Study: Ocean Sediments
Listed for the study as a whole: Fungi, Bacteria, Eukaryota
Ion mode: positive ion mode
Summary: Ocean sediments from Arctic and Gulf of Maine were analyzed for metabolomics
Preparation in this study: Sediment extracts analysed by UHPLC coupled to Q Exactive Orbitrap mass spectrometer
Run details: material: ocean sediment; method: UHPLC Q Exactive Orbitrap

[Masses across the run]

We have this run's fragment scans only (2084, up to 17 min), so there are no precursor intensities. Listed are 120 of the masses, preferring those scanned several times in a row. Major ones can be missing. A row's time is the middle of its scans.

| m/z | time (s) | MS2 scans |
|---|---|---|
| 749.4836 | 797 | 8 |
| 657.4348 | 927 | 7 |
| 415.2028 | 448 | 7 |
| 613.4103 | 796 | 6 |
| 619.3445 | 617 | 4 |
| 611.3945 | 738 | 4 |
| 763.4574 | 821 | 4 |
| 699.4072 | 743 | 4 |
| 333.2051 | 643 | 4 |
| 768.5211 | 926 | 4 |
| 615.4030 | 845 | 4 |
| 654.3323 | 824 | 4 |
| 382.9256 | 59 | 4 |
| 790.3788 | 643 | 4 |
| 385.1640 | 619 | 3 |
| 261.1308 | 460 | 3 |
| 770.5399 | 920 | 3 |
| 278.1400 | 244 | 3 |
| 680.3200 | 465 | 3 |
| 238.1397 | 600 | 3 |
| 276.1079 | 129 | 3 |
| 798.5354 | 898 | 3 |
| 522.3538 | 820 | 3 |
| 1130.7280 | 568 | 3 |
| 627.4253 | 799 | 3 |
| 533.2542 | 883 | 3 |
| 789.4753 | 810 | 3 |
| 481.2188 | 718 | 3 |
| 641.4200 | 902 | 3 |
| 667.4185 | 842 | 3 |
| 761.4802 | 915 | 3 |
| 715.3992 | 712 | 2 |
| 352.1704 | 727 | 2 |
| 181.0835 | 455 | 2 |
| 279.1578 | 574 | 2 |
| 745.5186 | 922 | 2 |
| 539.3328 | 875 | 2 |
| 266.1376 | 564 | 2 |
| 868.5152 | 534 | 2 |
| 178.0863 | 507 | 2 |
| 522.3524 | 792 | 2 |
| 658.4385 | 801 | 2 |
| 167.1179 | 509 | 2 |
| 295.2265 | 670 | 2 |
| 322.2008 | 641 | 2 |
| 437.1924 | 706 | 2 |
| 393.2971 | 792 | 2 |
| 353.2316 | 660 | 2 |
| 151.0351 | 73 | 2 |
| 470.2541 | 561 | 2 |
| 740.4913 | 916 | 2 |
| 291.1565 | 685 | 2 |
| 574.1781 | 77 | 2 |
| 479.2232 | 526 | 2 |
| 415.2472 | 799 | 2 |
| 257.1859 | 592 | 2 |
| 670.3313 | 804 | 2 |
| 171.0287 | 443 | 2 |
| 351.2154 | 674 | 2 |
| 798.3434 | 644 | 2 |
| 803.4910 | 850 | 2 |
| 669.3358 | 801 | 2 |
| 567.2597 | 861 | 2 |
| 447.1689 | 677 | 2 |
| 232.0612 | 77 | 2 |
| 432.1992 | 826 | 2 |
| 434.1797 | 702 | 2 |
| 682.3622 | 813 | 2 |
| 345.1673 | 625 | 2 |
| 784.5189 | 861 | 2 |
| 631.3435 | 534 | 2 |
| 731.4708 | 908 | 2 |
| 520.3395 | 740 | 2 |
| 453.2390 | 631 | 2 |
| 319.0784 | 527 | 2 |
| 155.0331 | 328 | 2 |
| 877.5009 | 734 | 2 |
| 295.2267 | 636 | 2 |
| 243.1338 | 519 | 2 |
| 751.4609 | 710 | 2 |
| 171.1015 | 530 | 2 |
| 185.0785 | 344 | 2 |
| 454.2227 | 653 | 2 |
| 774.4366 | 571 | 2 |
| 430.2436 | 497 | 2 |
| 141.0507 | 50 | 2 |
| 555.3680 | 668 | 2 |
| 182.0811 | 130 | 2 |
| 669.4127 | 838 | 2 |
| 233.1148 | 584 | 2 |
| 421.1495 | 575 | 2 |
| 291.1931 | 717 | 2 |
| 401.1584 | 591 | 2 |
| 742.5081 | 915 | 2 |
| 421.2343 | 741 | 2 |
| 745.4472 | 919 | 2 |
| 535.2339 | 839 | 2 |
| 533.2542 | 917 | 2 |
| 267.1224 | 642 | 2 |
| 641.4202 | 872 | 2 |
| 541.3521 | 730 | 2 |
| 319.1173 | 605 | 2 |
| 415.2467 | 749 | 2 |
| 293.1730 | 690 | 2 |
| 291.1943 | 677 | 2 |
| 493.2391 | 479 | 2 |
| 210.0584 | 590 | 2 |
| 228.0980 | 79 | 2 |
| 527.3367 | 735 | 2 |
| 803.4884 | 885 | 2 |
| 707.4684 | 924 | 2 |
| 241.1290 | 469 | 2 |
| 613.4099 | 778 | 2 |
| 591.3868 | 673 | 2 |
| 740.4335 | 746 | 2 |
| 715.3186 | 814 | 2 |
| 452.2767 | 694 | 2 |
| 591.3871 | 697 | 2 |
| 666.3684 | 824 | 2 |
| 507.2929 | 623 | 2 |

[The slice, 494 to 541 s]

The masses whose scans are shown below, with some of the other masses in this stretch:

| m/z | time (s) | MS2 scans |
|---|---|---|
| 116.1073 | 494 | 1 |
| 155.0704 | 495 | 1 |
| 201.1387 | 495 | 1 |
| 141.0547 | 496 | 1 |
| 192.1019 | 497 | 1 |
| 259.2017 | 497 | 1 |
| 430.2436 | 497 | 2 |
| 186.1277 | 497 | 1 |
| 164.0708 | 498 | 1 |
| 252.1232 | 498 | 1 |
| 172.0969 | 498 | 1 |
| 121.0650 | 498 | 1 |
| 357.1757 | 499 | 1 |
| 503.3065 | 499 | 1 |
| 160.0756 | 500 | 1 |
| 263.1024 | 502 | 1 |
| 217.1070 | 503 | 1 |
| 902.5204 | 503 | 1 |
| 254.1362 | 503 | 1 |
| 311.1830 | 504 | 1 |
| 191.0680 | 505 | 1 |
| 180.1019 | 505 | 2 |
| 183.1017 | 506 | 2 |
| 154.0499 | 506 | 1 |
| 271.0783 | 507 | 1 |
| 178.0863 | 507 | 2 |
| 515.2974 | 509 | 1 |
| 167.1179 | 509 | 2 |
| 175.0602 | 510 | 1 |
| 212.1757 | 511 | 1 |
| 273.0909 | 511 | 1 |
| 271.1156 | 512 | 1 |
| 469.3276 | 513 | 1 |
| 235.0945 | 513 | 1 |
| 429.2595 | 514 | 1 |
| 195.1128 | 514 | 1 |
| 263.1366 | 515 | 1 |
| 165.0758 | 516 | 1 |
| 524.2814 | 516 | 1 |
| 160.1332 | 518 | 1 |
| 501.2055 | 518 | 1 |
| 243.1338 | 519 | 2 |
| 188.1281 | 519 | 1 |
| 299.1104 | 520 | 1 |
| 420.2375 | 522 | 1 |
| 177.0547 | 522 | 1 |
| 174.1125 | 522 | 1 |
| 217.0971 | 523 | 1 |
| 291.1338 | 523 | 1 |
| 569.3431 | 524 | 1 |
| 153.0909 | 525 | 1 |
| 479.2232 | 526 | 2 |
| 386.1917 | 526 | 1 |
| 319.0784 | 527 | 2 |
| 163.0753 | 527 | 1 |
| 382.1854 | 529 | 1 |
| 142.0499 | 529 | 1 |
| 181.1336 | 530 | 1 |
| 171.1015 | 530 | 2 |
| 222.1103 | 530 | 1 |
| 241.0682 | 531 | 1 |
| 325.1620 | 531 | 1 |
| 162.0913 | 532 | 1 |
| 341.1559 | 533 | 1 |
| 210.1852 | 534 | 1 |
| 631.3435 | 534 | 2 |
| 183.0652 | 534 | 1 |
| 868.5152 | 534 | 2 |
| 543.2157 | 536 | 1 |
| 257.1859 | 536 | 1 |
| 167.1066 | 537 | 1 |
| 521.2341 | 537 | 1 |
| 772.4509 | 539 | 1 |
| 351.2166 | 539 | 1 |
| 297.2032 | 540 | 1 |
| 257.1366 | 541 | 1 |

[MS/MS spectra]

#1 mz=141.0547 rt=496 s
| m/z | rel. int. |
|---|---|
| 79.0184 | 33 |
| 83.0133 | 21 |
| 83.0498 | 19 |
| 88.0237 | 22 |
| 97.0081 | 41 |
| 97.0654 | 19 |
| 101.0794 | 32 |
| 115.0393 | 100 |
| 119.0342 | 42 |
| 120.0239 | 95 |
Ion formula C7H9O3+; adduct and structure open. Some main peaks are unassigned, so the spectrum may be mixed.

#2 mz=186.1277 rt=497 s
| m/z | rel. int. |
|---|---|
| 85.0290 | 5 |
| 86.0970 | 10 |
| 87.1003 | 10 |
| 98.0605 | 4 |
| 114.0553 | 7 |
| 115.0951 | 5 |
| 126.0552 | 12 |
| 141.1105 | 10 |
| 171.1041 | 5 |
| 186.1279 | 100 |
By mass alone: 86.0970 C5H12N+. Commonly read as 86.0970 (leucine or isoleucine immonium), though other structures fit.

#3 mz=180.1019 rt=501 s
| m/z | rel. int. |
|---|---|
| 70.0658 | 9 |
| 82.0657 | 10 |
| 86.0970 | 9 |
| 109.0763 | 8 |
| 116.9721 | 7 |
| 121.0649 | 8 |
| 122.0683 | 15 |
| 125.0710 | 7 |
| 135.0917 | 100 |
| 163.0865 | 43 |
Tentative composition C10H14NO2+. Some main peaks are unassigned, so the spectrum may be mixed.

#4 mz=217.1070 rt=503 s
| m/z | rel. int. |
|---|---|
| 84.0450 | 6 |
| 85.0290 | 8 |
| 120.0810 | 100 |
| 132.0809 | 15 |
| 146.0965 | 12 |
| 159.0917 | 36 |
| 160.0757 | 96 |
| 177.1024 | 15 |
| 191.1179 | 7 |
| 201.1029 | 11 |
By mass alone: 160.0757 C10H10NO+, 159.0917 C10H11N2+, 146.0965 C10H12N+, 132.0809 C9H10N+, 120.0810 C8H10N+, 85.0290 C4H5O2+, 84.0450 C4H6NO+. Commonly read as 159.0917 (tryptophan immonium), 120.0810 (phenylalanine immonium), though other structures fit.

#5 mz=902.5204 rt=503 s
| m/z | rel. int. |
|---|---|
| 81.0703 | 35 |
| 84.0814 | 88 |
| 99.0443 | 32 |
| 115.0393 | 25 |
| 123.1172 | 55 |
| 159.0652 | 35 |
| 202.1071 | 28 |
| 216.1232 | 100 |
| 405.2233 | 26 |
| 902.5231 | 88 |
By mass alone: 123.1172 C9H15+, 115.0393 C5H7O3+, 99.0443 C5H7O2+, 84.0814 C5H10N+, 81.0703 C6H9+. Commonly read as 84.0814 (lysine or pipecolate immonium), though other structures fit.

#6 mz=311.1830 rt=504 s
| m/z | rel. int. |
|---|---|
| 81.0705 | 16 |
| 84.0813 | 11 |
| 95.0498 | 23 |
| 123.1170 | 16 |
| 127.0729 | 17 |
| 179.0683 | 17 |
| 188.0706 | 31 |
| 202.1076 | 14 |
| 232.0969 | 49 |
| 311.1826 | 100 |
By mass alone: 123.1170 C9H15+, 95.0498 C6H7O+, 84.0813 C5H10N+, 81.0705 C6H9+. Commonly read as 84.0813 (lysine or pipecolate immonium), though other structures fit.

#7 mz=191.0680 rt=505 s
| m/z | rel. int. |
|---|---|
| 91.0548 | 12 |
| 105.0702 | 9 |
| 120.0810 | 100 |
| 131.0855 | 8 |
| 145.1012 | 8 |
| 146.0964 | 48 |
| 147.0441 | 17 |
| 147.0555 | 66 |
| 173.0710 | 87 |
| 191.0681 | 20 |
By mass alone: 105.0702 C8H9+, 91.0548 C7H7+.

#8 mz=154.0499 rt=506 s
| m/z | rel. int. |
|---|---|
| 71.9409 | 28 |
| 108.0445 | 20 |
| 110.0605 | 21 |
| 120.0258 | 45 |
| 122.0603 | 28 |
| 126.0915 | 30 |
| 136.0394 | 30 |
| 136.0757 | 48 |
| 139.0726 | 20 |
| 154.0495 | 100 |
Ion C7H8NO3+, likely [M+H]+ of C7H7NO3; structure open.

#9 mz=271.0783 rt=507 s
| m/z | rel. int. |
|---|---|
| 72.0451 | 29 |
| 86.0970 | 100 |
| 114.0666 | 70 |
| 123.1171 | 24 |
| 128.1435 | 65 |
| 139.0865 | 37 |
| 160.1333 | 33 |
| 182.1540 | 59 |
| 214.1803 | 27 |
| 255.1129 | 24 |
By mass alone: 139.0865 C7H11N2O+, 114.0666 C4H8N3O+.

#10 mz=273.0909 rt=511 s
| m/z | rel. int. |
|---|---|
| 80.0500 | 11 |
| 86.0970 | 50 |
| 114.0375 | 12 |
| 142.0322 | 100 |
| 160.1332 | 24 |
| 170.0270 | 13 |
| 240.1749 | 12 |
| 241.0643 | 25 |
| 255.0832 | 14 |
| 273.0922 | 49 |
Neutral losses: CH4O to 241.0643. Formula candidates: C11H17N2O4S+, score 0.54. If right, neutral C11H16N2O4S, [M+H]+. Under C11H17N2O4S+: assigned ions: 241.0643 C10H13N2O3S+, 170.0270 C7H8NO2S+, 142.0322 C6H8NOS+, 114.0375 C5H8NS+, 86.0970 C5H12N+, 80.0500 C5H6N+.

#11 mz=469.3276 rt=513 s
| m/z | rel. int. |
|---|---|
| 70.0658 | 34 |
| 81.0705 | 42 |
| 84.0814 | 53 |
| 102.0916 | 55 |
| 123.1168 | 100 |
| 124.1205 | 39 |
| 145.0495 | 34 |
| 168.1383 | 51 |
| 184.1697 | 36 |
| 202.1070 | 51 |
By mass alone: 168.1383 C10H18NO+, 123.1168 C9H15+, 102.0916 C5H12NO+, 84.0814 C5H10N+, 81.0705 C6H9+. Commonly read as 84.0814 (lysine or pipecolate immonium), though other structures fit. Formula candidates: C25H45N2O6+, score 0.11.

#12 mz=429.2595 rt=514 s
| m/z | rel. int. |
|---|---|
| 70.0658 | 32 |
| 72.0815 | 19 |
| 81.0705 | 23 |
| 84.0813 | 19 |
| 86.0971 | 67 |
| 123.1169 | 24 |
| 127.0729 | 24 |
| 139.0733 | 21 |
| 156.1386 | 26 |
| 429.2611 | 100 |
Formula candidates: C21H37N2O7+, score 0.51. If right, neutral C21H36N2O7, [M+H]+. Under C21H37N2O7+: peaks explained: 156.1386 C9H18NO+, 123.1169 C9H15+, 86.0971 C5H12N+, 84.0813 C5H10N+, 81.0705 C6H9+, 72.0815 C4H10N+, 70.0658 C4H8N+.

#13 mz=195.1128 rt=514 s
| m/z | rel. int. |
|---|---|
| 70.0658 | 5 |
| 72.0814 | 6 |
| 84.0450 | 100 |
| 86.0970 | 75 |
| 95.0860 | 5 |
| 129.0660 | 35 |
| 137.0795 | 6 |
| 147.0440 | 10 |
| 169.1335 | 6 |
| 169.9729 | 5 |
Tentative composition C10H15N2O2+.
Peaks:
  70.0658: C4H8N+
  72.0814: C4H10N+
  84.0450: C4H6NO+
  86.0970: C5H12N+
  95.0860: C7H11+
  129.0660: C5H9N2O2+ (C5H6 lost)

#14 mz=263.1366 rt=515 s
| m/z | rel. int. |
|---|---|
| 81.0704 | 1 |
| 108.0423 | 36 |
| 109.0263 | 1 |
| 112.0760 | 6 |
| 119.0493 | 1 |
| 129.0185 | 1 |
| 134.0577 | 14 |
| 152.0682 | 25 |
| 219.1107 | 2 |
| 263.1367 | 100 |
Tentative composition C12H20N2NaO3+.
Peaks:
  108.0423: C4H7NNaO+
  112.0760: C6H10NO+
  134.0577: C6H9NNaO+
  152.0682: C6H11NNaO2+
  219.1107: C10H16N2NaO2+ (C2H4O lost)
  263.1367: precursor
Candidates for C12H20N2O3 [M+Na]+, with the chance of each:
  0.28 1-[1-[1-(2-oxopyrrolidin-1-yl)ethoxy]ethyl]pyrrolidin-2-one, CC(OC(C)N1CCCC1=O)N1CCCC1=O
  0.07 C=C(C)C(=O)NC(C)OC(C)NC(=O)C(=C)C
  0.65 none of these

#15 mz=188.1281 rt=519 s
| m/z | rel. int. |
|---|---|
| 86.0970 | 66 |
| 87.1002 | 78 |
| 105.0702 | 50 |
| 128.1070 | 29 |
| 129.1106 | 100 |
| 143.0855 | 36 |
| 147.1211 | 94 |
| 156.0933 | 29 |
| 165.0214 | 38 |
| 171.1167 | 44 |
Ion C9H18NO3+, likely [M+H]+ of C9H17NO3; structure open. Some main peaks are unassigned, so the spectrum may be mixed.

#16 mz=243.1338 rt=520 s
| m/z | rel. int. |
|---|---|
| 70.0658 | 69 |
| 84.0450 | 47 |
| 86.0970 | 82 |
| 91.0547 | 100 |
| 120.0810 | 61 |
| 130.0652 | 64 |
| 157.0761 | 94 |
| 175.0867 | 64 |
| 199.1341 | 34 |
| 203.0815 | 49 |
Ion C11H19N2O4+, likely [M+H]+ of C11H18N2O4; structure open.
Peaks:
  70.0658: C4H8N+
  84.0450: C4H6NO+
  86.0970: C5H12N+
  91.0547: C7H7+
  120.0810: C8H10N+
  130.0652: C9H8N+
  157.0761: C10H9N2+
  175.0867: C10H11N2O+

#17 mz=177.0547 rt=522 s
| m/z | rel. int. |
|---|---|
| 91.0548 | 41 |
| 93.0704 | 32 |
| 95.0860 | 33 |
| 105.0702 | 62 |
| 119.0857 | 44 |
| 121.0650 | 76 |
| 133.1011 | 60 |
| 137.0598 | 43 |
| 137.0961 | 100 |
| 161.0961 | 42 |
Ion formula C10H9O3+; adduct and structure open.

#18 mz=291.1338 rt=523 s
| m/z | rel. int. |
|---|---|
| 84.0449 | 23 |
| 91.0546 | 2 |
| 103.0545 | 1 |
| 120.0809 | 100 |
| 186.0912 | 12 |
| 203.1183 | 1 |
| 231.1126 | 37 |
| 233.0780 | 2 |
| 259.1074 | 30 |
Tentatively COC(=O)CCC1NC(=O)C(Cc2ccccc2)NC1=O or a related isomer (C15H18N2O4, [M+H]+).
Peaks:
  84.0449: C4H6NO+
  120.0809: C8H10N+
  186.0912: C12H12NO+
  231.1126: C13H15N2O2+ (C2H4O2 lost)
  259.1074: C14H15N2O3+ (CH4O lost)

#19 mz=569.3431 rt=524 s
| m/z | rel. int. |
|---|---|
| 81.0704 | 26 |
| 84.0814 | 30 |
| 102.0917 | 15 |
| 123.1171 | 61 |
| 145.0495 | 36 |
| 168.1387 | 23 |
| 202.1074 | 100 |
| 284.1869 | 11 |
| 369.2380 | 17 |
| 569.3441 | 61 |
By mass alone: 168.1387 C10H18NO+, 123.1171 C9H15+, 102.0917 C5H12NO+, 84.0814 C5H10N+, 81.0704 C6H9+. Commonly read as 84.0814 (lysine or pipecolate immonium), though other structures fit.

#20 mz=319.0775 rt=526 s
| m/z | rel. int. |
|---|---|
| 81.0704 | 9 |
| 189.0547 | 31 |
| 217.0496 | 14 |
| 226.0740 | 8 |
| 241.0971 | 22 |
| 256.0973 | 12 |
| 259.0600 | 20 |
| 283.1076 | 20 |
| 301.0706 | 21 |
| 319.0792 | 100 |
By mass alone: 81.0704 C6H9+.

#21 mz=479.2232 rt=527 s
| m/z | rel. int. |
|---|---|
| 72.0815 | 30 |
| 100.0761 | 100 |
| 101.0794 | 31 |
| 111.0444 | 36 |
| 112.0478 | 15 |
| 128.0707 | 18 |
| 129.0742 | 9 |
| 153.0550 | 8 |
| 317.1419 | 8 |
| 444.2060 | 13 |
By mass alone: 153.0550 C8H9O3+, 128.0707 C6H10NO2+, 111.0444 C6H7O2+, 100.0761 C5H10NO+, 72.0815 C4H10N+.

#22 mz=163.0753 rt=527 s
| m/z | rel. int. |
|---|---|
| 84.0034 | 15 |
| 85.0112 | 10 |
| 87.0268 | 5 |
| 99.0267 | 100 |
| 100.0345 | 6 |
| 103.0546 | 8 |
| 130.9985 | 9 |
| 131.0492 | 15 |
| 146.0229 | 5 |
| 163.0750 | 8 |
Tentative composition C10H11O2+. Some main peaks are unassigned, so the spectrum may be mixed.

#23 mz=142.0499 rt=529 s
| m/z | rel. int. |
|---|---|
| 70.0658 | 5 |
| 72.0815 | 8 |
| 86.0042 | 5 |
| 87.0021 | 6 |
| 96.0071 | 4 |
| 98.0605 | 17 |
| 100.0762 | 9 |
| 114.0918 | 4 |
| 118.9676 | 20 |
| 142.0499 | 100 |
Tentative composition C6H8NO3+. May be an in-source fragment.

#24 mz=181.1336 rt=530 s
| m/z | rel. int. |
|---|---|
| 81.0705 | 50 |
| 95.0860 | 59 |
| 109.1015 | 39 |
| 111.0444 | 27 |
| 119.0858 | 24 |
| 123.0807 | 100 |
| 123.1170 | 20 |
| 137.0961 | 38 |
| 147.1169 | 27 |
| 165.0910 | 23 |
Tentative composition C10H17N2O+. This spectrum alone may not be enough to confirm it.
Peaks:
  81.0705: C6H9+
  95.0860: C7H11+ (C3H6N2O lost)
  109.1015: C8H13+ (C2H4N2O lost)
  119.0858: C9H11+ (CH6N2O lost)
  123.0807: C8H11O+ (C2H6N2 lost)
  123.1170: C9H15+ (CH2N2O lost)
  137.0961: C9H13O+ (CH4N2 lost)

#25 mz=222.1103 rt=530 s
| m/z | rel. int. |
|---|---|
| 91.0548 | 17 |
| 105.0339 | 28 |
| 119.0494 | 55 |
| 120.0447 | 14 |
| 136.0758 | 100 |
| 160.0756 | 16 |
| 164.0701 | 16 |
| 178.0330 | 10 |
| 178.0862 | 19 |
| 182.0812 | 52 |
Ion C10H17NNaO3+, likely [M+Na]+ of C10H17NO3; structure open. This ion alone may not settle the call.
Peaks:
  91.0548: C7H7+
  105.0339: C7H5O+
  119.0494: C8H7O+
  120.0447: C7H6NO+
  136.0758: C8H10NO+

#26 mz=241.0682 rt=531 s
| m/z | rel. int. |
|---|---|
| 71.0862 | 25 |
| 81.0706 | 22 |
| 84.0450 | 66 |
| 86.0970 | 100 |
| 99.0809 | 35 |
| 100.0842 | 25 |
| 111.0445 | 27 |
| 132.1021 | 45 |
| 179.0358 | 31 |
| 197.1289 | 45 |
By mass alone: 111.0445 C6H7O2+, 99.0809 C6H11O+, 81.0706 C6H9+, 71.0862 C5H11+.

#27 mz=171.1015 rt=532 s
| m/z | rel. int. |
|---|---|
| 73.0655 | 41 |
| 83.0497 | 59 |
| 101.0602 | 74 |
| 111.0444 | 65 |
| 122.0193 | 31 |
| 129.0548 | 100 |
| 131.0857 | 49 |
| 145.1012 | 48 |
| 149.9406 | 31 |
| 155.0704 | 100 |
Neutral losses: C3H6 to 129.0548. By mass alone: 155.0704 C8H11O3+, 129.0548 C6H9O3+, 111.0444 C6H7O2+, 101.0602 C5H9O2+, 83.0497 C5H7O+.

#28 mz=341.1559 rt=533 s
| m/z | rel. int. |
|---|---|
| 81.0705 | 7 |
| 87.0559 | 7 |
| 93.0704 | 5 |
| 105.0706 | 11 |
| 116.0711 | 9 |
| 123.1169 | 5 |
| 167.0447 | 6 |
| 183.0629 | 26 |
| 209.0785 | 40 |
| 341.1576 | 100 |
By mass alone: 123.1169 C9H15+, 116.0711 C5H10NO2+, 105.0706 C8H9+, 93.0704 C7H9+, 87.0559 C3H7N2O+, 81.0705 C6H9+.

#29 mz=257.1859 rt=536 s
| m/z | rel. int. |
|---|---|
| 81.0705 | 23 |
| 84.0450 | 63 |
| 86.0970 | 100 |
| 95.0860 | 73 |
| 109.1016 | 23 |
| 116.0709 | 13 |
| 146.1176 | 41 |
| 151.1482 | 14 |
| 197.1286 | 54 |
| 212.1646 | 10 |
Tentative composition C13H25N2O3+.
Peaks:
  81.0705: C6H9+
  84.0450: C4H6NO+
  86.0970: C5H12N+
  95.0860: C7H11+
  109.1016: C8H13+
  116.0709: C5H10NO2+
  146.1176: C7H16NO2+
  151.1482: C11H19+
  197.1286: C10H17N2O2+ (C3H8O lost)
  212.1646: C12H22NO2+ (CH3NO lost)

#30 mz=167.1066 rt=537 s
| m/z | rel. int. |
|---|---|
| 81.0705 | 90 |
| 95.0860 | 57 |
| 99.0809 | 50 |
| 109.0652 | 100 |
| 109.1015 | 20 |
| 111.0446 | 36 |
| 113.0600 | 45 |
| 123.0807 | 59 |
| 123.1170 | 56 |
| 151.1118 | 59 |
Ion C10H15O2+, likely [M+H]+ of C10H14O2; structure open.
Peaks:
  81.0705: C6H9+ (C4H6O2 lost)
  95.0860: C7H11+ (C3H4O2 lost)
  99.0809: C6H11O+ (C4H4O lost)
  109.0652: C7H9O+ (C3H6O lost)
  109.1015: C8H13+ (C2H2O2 lost)
  111.0446: C6H7O2+ (C4H8 lost)
  113.0600: C6H9O2+ (C4H6 lost)
  123.0807: C8H11O+ (C2H4O lost)
  123.1170: C9H15+ (CO2 lost)

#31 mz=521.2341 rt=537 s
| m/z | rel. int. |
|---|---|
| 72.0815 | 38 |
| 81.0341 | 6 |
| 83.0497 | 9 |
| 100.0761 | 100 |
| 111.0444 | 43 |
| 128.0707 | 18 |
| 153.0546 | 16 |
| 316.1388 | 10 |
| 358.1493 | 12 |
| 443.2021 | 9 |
Ion C22H37N2O12+, likely [M+H]+ of C22H36N2O12; structure open.
Peaks:
  72.0815: C4H10N+
  81.0341: C5H5O+
  83.0497: C5H7O+
  100.0761: C5H10NO+
  111.0444: C6H7O2+
  128.0707: C6H10NO2+
  153.0546: C8H9O3+
  443.2021: C20H31N2O9+ (C2H6O3 lost)

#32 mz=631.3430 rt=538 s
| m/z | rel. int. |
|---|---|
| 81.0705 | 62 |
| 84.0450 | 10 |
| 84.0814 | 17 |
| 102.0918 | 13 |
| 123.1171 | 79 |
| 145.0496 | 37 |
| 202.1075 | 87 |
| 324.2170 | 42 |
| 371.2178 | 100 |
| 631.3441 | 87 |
By mass alone: 123.1171 C9H15+, 102.0918 C5H12NO+, 84.0814 C5H10N+, 84.0450 C4H6NO+, 81.0705 C6H9+. Commonly read as 84.0814 (lysine or pipecolate immonium), though other structures fit. Formula candidates: C30H51N2O12+, score 0.32.

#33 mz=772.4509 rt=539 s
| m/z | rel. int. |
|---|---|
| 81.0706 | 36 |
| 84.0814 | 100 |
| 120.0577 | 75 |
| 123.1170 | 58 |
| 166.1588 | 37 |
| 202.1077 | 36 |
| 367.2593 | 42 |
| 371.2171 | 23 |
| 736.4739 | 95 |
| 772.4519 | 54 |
By mass alone: 123.1170 C9H15+, 84.0814 C5H10N+. Commonly read as 84.0814 (lysine or pipecolate immonium), though other structures fit.

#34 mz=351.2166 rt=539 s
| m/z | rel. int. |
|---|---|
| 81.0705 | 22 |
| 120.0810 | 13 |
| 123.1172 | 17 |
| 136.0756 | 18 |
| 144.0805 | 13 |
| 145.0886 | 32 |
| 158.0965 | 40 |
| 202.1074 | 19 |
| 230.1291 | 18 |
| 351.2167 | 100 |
By mass alone: 158.0965 C11H12N+, 136.0756 C8H10NO+, 123.1172 C9H15+, 120.0810 C8H10N+, 81.0705 C6H9+. Commonly read as 136.0756 (tyrosine immonium), 120.0810 (phenylalanine immonium), though other structures fit.

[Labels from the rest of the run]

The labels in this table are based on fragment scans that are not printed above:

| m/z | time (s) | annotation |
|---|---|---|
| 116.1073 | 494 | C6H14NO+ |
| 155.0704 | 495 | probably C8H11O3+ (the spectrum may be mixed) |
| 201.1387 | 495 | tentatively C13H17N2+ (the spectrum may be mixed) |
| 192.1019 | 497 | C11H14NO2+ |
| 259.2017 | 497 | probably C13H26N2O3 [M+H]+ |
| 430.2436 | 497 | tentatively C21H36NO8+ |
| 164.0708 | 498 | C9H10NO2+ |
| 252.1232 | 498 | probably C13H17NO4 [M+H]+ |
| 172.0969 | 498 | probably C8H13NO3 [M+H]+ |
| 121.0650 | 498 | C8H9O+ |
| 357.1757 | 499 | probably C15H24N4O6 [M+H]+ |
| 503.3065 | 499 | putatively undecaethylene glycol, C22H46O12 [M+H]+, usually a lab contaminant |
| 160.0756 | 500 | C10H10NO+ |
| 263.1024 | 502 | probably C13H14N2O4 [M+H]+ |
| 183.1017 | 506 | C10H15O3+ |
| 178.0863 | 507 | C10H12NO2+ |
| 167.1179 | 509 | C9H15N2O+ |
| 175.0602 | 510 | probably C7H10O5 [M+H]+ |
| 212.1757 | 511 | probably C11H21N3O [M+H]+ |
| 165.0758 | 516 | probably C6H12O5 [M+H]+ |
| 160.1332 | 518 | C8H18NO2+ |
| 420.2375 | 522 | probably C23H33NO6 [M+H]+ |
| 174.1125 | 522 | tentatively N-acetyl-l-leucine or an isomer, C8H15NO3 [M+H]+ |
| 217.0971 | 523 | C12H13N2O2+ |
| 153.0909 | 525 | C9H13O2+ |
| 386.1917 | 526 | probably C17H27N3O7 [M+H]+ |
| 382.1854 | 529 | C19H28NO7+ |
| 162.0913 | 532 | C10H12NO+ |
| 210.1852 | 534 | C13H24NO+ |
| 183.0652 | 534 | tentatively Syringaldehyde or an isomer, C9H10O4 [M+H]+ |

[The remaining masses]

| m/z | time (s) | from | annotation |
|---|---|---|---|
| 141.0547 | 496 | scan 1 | probably C7H9O3+ (the spectrum may be mixed) |
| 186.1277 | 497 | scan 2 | not assigned |
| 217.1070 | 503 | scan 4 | not assigned |
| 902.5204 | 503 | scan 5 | not assigned |
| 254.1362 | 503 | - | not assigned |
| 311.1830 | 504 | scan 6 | not assigned |
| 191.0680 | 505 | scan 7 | not assigned |
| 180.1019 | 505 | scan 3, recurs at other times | tentatively C10H14NO2+ (the spectrum may be mixed) (perhaps background, or a peak's tail) |
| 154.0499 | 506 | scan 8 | probably C7H7NO3 [M+H]+ |
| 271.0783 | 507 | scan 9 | not assigned |
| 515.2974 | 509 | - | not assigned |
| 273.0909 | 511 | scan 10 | not assigned |
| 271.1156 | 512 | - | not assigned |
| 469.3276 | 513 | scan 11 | not assigned |
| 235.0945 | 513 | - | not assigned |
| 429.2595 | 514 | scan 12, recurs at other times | not assigned (perhaps background, or a peak's tail) |
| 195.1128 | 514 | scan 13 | tentatively C10H15N2O2+ |
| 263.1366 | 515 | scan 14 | tentatively C12H20N2NaO3+ |
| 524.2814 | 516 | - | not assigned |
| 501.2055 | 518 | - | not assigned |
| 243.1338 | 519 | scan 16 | probably C11H18N2O4 [M+H]+ |
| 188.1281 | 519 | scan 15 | probably C9H17NO3 [M+H]+ (the spectrum may be mixed) |
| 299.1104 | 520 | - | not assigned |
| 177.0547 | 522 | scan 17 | probably C10H9O3+ |
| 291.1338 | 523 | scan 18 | tentatively COC(=O)CCC1NC(=O)C(Cc2ccccc2)NC1=O or an isomer, C15H18N2O4 [M+H]+ |
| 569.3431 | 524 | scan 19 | not assigned |
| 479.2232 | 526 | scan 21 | not assigned |
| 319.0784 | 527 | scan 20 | not assigned |
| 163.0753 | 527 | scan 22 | tentatively C10H11O2+ (the spectrum may be mixed) |
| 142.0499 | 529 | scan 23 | tentatively C6H8NO3+ |
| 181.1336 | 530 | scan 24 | tentatively C10H17N2O+ |
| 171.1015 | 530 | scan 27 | not assigned |
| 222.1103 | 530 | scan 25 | probably C10H17NO3 [M+Na]+ |
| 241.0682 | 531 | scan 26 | not assigned |
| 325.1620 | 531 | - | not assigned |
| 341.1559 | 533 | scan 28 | not assigned |
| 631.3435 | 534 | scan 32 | not assigned |
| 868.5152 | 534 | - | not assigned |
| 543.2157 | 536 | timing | probably [M+Na]+ of the molecule that gives 521.2341 (C22H36N2O12) |
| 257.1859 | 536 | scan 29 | tentatively C13H25N2O3+ |
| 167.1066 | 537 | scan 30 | probably C10H14O2 [M+H]+ |
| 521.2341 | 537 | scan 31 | probably C22H36N2O12 [M+H]+ |
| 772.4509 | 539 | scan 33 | not assigned |
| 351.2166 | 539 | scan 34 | not assigned |
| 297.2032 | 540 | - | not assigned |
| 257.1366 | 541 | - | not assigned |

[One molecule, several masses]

- At 537 s, 2 masses probably come from one molecule, C22H36N2O12: 521.2341 [M+H]+ and 543.2157 [M+Na]+.